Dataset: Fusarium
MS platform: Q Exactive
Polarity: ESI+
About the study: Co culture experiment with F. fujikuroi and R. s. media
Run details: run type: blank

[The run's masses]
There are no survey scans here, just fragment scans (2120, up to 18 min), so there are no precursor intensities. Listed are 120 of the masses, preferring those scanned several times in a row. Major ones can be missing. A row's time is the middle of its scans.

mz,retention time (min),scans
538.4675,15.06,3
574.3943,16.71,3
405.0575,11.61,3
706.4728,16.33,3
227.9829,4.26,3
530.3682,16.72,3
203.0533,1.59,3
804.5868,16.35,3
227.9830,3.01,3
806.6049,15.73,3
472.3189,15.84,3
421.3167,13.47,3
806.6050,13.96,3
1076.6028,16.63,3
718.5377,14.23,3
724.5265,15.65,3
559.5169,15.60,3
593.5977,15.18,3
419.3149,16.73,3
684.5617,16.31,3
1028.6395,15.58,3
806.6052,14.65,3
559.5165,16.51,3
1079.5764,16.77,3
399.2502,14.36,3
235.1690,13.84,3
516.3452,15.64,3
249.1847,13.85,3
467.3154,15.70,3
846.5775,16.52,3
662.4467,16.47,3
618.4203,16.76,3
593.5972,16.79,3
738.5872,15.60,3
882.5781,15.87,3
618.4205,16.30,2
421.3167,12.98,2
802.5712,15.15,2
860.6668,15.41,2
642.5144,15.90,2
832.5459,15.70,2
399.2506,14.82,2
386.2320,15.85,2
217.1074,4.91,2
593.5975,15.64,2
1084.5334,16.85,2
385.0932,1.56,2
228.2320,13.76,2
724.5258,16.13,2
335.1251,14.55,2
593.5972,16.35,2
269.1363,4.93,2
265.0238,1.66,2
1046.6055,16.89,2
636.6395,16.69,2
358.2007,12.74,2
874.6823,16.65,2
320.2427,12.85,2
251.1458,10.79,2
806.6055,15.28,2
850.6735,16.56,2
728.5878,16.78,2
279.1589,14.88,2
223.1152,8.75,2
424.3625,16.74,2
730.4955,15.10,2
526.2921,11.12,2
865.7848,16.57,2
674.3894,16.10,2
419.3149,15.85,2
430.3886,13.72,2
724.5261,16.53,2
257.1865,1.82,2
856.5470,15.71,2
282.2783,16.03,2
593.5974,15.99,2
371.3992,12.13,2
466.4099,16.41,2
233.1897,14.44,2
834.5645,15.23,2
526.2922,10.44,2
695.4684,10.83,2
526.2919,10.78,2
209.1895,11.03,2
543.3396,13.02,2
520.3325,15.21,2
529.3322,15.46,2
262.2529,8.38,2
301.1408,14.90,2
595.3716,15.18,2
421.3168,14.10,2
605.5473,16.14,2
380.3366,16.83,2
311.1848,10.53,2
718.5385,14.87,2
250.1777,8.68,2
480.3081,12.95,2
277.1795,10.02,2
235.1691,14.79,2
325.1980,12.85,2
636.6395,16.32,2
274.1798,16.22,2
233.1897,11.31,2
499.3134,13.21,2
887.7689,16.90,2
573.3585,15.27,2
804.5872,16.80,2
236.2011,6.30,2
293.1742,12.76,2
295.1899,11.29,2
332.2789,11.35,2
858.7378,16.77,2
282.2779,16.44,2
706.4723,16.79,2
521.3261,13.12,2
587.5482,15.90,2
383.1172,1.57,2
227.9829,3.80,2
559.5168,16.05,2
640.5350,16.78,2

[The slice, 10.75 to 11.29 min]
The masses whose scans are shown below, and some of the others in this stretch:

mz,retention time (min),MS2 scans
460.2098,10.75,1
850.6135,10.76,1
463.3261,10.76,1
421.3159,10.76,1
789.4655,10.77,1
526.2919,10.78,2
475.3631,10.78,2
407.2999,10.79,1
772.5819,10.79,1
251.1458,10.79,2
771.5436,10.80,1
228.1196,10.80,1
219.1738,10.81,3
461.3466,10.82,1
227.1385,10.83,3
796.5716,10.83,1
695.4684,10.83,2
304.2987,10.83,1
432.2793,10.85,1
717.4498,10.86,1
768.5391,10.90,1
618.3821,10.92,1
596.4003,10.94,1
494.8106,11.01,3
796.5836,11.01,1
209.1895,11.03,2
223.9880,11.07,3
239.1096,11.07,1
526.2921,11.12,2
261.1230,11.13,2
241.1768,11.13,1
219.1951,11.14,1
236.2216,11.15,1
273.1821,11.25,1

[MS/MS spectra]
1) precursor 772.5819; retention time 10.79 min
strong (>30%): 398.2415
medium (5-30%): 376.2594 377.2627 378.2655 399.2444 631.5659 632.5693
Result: Tentative composition C43H83NO8P+. A better scan would help confirm this.

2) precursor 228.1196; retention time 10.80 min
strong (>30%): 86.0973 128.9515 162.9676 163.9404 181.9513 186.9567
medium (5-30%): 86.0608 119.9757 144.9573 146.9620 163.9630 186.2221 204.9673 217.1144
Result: By mass alone: 86.0973 C5H12N+, 86.0608 C4H8NO+. No confident formula. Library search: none.

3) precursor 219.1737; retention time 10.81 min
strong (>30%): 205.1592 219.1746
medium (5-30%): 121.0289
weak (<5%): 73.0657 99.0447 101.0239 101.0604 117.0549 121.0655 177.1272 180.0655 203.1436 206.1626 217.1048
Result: Composition C15H23O+; not identified further.
Chance of each structure: 2,6-di-tert-butyl-4-methoxyphenol, COc1cc(C(C)(C)C)c(O)c(C(C)(C)C)c1 as [M+H-H2O]+ 0.18 | 3,5-Di-tert-butyl-4-hydroxybenzyl alcohol, CC(C)(C)c1cc(CO)cc(C(C)(C)C)c1O as [M+H-H2O]+ 0.09 | 3,5-Di-tert-butylbenzaldehyde, CC(C)(C)c1cc(C=O)cc(C(C)(C)C)c1 as [M+H]+ 0.04 | not listed 0.69
Assigned peaks: 73.0657: C4H9O+ | 121.0655: C8H9O+ (C7H14 lost) | 177.1272: C12H17O+ (C3H6 lost) | 203.1436: C14H19O+ (CH4 lost) | 205.1592: C14H21O+ (CH2 lost) | 219.1746: precursor

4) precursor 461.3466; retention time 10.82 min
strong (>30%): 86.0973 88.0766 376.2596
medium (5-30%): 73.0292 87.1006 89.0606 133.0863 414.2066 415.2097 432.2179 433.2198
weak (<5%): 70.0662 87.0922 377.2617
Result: By mass alone: 89.0606 C4H9O2+, 88.0766 C4H10NO+, 86.0973 C5H12N+, 73.0292 C3H5O2+. No confident formula. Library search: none.

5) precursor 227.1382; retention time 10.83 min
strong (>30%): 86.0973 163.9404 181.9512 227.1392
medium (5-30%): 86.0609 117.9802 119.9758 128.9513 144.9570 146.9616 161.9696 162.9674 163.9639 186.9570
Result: Likely formula C11H18N2O3 ([M+H]+, ion C11H19N2O3+).

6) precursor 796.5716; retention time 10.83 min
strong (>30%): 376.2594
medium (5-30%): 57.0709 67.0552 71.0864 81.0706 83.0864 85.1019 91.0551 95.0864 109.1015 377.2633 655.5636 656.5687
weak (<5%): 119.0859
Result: By mass alone: 109.1015 C8H13+, 95.0864 C7H11+, 91.0551 C7H7+, 85.1019 C6H13+, 83.0864 C6H11+, 81.0706 C6H9+, 71.0864 C5H11+, 67.0552 C5H7+, 57.0709 C4H9+. No confident formula. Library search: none.

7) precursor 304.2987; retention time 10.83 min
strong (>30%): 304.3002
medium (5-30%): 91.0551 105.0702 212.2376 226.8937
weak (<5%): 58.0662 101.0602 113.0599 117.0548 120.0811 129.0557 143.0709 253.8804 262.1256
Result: Tentative composition C21H38N+. Class: Benzene and substituted derivatives.
Assigned peaks: 58.0662: C3H8N+ | 91.0551: C7H7+ | 105.0702: C8H9+ | 120.0811: C8H10N+ | 212.2376: C14H30N+ (C7H8 lost) | 304.3002: precursor

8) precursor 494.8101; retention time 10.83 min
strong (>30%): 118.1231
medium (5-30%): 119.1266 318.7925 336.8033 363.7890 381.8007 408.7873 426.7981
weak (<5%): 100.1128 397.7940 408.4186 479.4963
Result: Likely inorganic or metal-containing ion.

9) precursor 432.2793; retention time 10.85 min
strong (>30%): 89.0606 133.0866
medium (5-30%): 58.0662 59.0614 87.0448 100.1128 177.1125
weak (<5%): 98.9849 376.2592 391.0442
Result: [M+NH4]+ of C18H38O10: Nonaethylene glycol, OCCOCCOCCOCCOCCOCCOCCOCCOCCO, or an isomer much like it. Class: Organooxygen compounds.
Chance of each structure for C18H38O10 [M+NH4]+: Nonaethylene glycol, OCCOCCOCCOCCOCCOCCOCCOCCOCCO 0.42 | not listed 0.58
Assigned peaks: 87.0448: C4H7O2+ | 89.0606: C4H9O2+ | 133.0866: C6H13O3+ | 177.1125: C8H17O4+

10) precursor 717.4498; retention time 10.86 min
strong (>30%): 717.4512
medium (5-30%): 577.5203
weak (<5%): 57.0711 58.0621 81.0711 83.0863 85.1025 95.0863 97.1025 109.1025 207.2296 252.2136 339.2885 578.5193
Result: By mass alone: 95.0863 C7H11+, 83.0863 C6H11+. No confident formula. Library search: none.

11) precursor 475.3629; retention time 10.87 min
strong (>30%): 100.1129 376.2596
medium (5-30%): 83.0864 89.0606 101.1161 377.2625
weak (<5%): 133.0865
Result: By mass alone: 100.1129 C6H14N+, 89.0606 C4H9O2+, 83.0864 C6H11+. Formula candidates: C27H47N4O3+, score 0.24. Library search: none.

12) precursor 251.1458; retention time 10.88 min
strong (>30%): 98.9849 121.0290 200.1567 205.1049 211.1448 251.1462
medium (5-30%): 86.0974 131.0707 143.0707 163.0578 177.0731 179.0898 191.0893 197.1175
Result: Neutral losses: C2H6O to 205.1049. No confident formula. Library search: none.

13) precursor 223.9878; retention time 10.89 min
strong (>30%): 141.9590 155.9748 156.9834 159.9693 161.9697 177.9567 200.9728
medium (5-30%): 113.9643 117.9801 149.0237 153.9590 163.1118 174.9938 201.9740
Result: Likely inorganic or metal-containing ion.

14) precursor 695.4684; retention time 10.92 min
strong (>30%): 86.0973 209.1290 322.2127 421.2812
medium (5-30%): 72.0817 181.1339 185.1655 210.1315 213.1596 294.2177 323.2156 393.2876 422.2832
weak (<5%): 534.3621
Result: By mass alone: 86.0973 C5H12N+, 72.0817 C4H10N+. No confident formula. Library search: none.

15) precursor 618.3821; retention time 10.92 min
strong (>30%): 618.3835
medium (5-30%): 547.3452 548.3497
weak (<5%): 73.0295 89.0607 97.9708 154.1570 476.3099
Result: Tentative composition C30H53N5NaO7+. Another ion of the same compound would help confirm this.

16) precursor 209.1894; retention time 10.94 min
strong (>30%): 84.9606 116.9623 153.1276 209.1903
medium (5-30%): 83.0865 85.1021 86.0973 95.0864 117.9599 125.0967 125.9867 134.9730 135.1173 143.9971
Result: Neutral losses: C4H8 to 153.1276. By mass alone: 135.1173 C10H15+, 125.0967 C8H13O+, 95.0864 C7H11+, 85.1021 C6H13+, 83.0865 C6H11+. No confident formula. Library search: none.

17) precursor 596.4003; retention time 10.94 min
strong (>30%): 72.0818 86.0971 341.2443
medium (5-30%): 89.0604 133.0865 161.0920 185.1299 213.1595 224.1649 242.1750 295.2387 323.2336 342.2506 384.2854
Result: Likely formula C30H53N5O7 ([M+H]+, ion C30H54N5O7+). A better scan would help confirm this.
Assigned peaks: 72.0818: C4H10N+ | 86.0971: C5H12N+ | 161.0920: C6H13N2O3+ | 185.1299: C9H17N2O2+ | 224.1649: C13H22NO2+ | 242.1750: C13H24NO3+ | 295.2387: C17H31N2O2+ | 323.2336: C18H31N2O3+ | 341.2443: C18H33N2O4+ | 384.2854: C20H38N3O4+

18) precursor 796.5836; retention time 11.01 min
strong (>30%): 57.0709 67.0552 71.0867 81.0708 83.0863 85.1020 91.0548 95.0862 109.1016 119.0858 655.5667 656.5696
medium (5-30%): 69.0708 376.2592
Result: [M+H]+ of PE 40:4, C45H82NO8P (rule-based lipid annotation).
Assigned peaks: 57.0709: C4H9+ | 67.0552: C5H7+ | 69.0708: C5H9+ | 71.0867: C5H11+ | 81.0708: C6H9+ | 83.0863: C6H11+ | 85.1020: C6H13+ | 91.0548: C7H7+ | 95.0862: C7H11+ | 109.1016: C8H13+ | 119.0858: C9H11+ | 655.5667: C43H75O4+

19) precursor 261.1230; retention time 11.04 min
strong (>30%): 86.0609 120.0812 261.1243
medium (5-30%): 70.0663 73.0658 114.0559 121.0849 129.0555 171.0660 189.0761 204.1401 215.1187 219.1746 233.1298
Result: Tentative composition C14H17N2O3+. Class: Carboxylic acids and derivatives.
Assigned peaks: 70.0663: C4H8N+ | 73.0658: C4H9O+ | 86.0609: C4H8NO+ | 114.0559: C5H8NO2+ | 120.0812: C8H10N+ | 129.0555: C6H9O3+ | 215.1187: C13H15N2O+ (CH2O2 lost) | 233.1298: C13H17N2O2+ (CO lost) | 261.1243: precursor

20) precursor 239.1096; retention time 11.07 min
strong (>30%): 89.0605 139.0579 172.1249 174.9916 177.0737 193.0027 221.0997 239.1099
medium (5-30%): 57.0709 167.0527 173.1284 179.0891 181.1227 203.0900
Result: Likely formula C13H18O2S ([M+H]+, ion C13H19O2S+).
Chance of each structure for C13H18O2S [M+H]+: CC(C)(C)C1CCc2sc(C(=O)O)cc2C1 0.07 | 4,6,7-trimethyl-2-propyl-1,3-benzoxathiol-5-ol, CCCC1Oc2c(C)c(C)c(O)c(C)c2S1 0.04 | not listed 0.89
Assigned peaks: 57.0709: C4H9+ | 139.0579: C8H11S+ | 167.0527: C9H11OS+ (C4H8O lost) | 172.1249: C13H16+• | 177.0737: C11H13S+ (C2H6O2 lost) | 179.0891: C11H15S+ (C2H4O2 lost) | 181.1227: C11H17O2+ (C2H2S lost) | 203.0900: C13H15S+ (2 H2O lost) | 221.0997: C13H17OS+ (H2O lost) | 239.1099: precursor

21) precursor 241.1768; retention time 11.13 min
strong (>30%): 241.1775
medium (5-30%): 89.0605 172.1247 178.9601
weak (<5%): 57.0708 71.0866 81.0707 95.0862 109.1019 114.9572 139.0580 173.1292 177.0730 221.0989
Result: Tentative composition C12H26NaO3+.

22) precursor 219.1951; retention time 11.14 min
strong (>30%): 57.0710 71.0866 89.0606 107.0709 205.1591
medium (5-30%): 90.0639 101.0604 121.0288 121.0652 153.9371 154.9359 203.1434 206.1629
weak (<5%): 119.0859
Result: Likely formula C12H26O3 ([M+H]+, ion C12H27O3+). Class: Organooxygen compounds.
Assigned peaks: 57.0710: C4H9+ | 71.0866: C5H11+ | 101.0604: C5H9O2+ | 107.0709: C4H11O3+

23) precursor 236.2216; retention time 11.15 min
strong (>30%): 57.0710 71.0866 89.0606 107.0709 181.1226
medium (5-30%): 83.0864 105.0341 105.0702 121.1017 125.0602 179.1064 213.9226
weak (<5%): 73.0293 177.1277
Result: Elutes with scan 22, and the two masses fit one molecule, C12H26O3, as [M+H]+ there and [M+NH4]+ here. That would make the ion C12H30NO3+.
Chance of each structure for C12H26O3 [M+NH4]+: 2-(2-octoxyethoxy)ethanol, CCCCCCCCOCCOCCO 0.10 | not listed 0.90
Assigned peaks: 57.0710: C4H9+ | 71.0866: C5H11+ | 73.0293: C3H5O2+ | 83.0864: C6H11+ | 107.0709: C4H11O3+ | 121.1017: C9H13+

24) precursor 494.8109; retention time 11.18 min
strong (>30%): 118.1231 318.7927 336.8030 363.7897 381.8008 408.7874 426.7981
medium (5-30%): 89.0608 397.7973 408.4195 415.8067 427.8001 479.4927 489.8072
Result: Likely inorganic or metal-containing ion.

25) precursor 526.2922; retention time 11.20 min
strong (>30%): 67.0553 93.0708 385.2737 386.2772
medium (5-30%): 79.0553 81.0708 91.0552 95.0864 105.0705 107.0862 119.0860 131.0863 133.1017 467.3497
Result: lysophosphatidylethanolamine; LPE 22:6; C27H44NO7P; [M+H]+.
Assigned peaks: 67.0553: C5H7+ | 79.0553: C6H7+ | 81.0708: C6H9+ | 91.0552: C7H7+ | 93.0708: C7H9+ | 95.0864: C7H11+ | 105.0705: C8H9+ | 107.0862: C8H11+ | 119.0860: C9H11+ | 131.0863: C10H11+ | 133.1017: C10H13+

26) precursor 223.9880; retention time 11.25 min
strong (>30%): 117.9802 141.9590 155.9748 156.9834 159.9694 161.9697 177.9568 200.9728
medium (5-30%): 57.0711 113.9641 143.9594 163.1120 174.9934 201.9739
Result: Likely inorganic or metal-containing ion.

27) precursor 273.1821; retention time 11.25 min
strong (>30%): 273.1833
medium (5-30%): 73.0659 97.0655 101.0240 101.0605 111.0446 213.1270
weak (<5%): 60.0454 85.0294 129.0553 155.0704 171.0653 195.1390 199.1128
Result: By mass alone: 129.0553 C6H9O3+, 111.0446 C6H7O2+, 101.0605 C5H9O2+, 101.0240 C4H5O3+, 97.0655 C6H9O+, 85.0294 C4H5O2+, 73.0659 C4H9O+, 60.0454 C2H6NO+. Formula candidates: C13H25N2O4+, score 0.10. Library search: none.

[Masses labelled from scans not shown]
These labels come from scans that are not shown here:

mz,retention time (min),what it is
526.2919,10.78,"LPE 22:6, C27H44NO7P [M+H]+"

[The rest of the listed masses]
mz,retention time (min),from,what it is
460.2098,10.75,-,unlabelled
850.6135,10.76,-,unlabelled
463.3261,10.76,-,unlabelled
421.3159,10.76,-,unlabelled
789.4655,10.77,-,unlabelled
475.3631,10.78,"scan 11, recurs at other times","unlabelled (perhaps background, or a peak's tail)"
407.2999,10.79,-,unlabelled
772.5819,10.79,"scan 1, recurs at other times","tentatively C43H83NO8P+ (perhaps background, or a peak's tail)"
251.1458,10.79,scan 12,unlabelled
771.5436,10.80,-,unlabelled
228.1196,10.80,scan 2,unlabelled
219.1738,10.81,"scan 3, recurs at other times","C15H23O+ (perhaps background, or a peak's tail)"
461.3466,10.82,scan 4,unlabelled
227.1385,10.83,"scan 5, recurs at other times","probably C11H18N2O3 [M+H]+ (perhaps background, or a peak's tail)"
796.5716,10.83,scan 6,unlabelled
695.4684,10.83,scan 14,unlabelled
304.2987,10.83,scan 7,tentatively C21H38N+
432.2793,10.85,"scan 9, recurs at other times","Nonaethylene glycol or an isomer, C18H38O10 [M+NH4]+, usually a lab contaminant (perhaps background, or a peak's tail)"
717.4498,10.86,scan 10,unlabelled
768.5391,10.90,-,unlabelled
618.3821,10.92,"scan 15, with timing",probably [M+Na]+ of the molecule that gives 596.4003 (C30H53N5O7)
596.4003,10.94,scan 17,probably C30H53N5O7 [M+H]+
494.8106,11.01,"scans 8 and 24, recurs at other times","probably an inorganic or metal-containing ion (perhaps background, or a peak's tail)"
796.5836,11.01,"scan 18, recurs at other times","PE 40:4, C45H82NO8P [M+H]+ (perhaps background, or a peak's tail)"
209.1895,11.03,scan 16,unlabelled
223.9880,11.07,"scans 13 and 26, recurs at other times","probably an inorganic or metal-containing ion (perhaps background, or a peak's tail)"
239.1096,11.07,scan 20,probably C13H18O2S [M+H]+
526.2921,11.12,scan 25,"LPE 22:6, C27H44NO7P [M+H]+"
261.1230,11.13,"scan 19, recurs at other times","tentatively C14H17N2O3+ (perhaps background, or a peak's tail)"
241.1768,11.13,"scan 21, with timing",probably [M+Na]+ of the molecule that gives 219.1951 (C12H26O3)
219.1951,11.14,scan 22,probably C12H26O3 [M+H]+
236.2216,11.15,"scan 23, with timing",probably [M+NH4]+ of the molecule that gives 219.1951 (C12H26O3)
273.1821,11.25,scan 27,unlabelled

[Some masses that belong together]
- At 10.94 min, 2 masses probably come from one molecule, C30H53N5O7: 596.4003 [M+H]+ and 618.3821 [M+Na]+.
- At 11.14 min, 3 masses probably come from one molecule, C12H26O3: 219.1951 [M+H]+, 241.1768 [M+Na]+ and 236.2216 [M+NH4]+.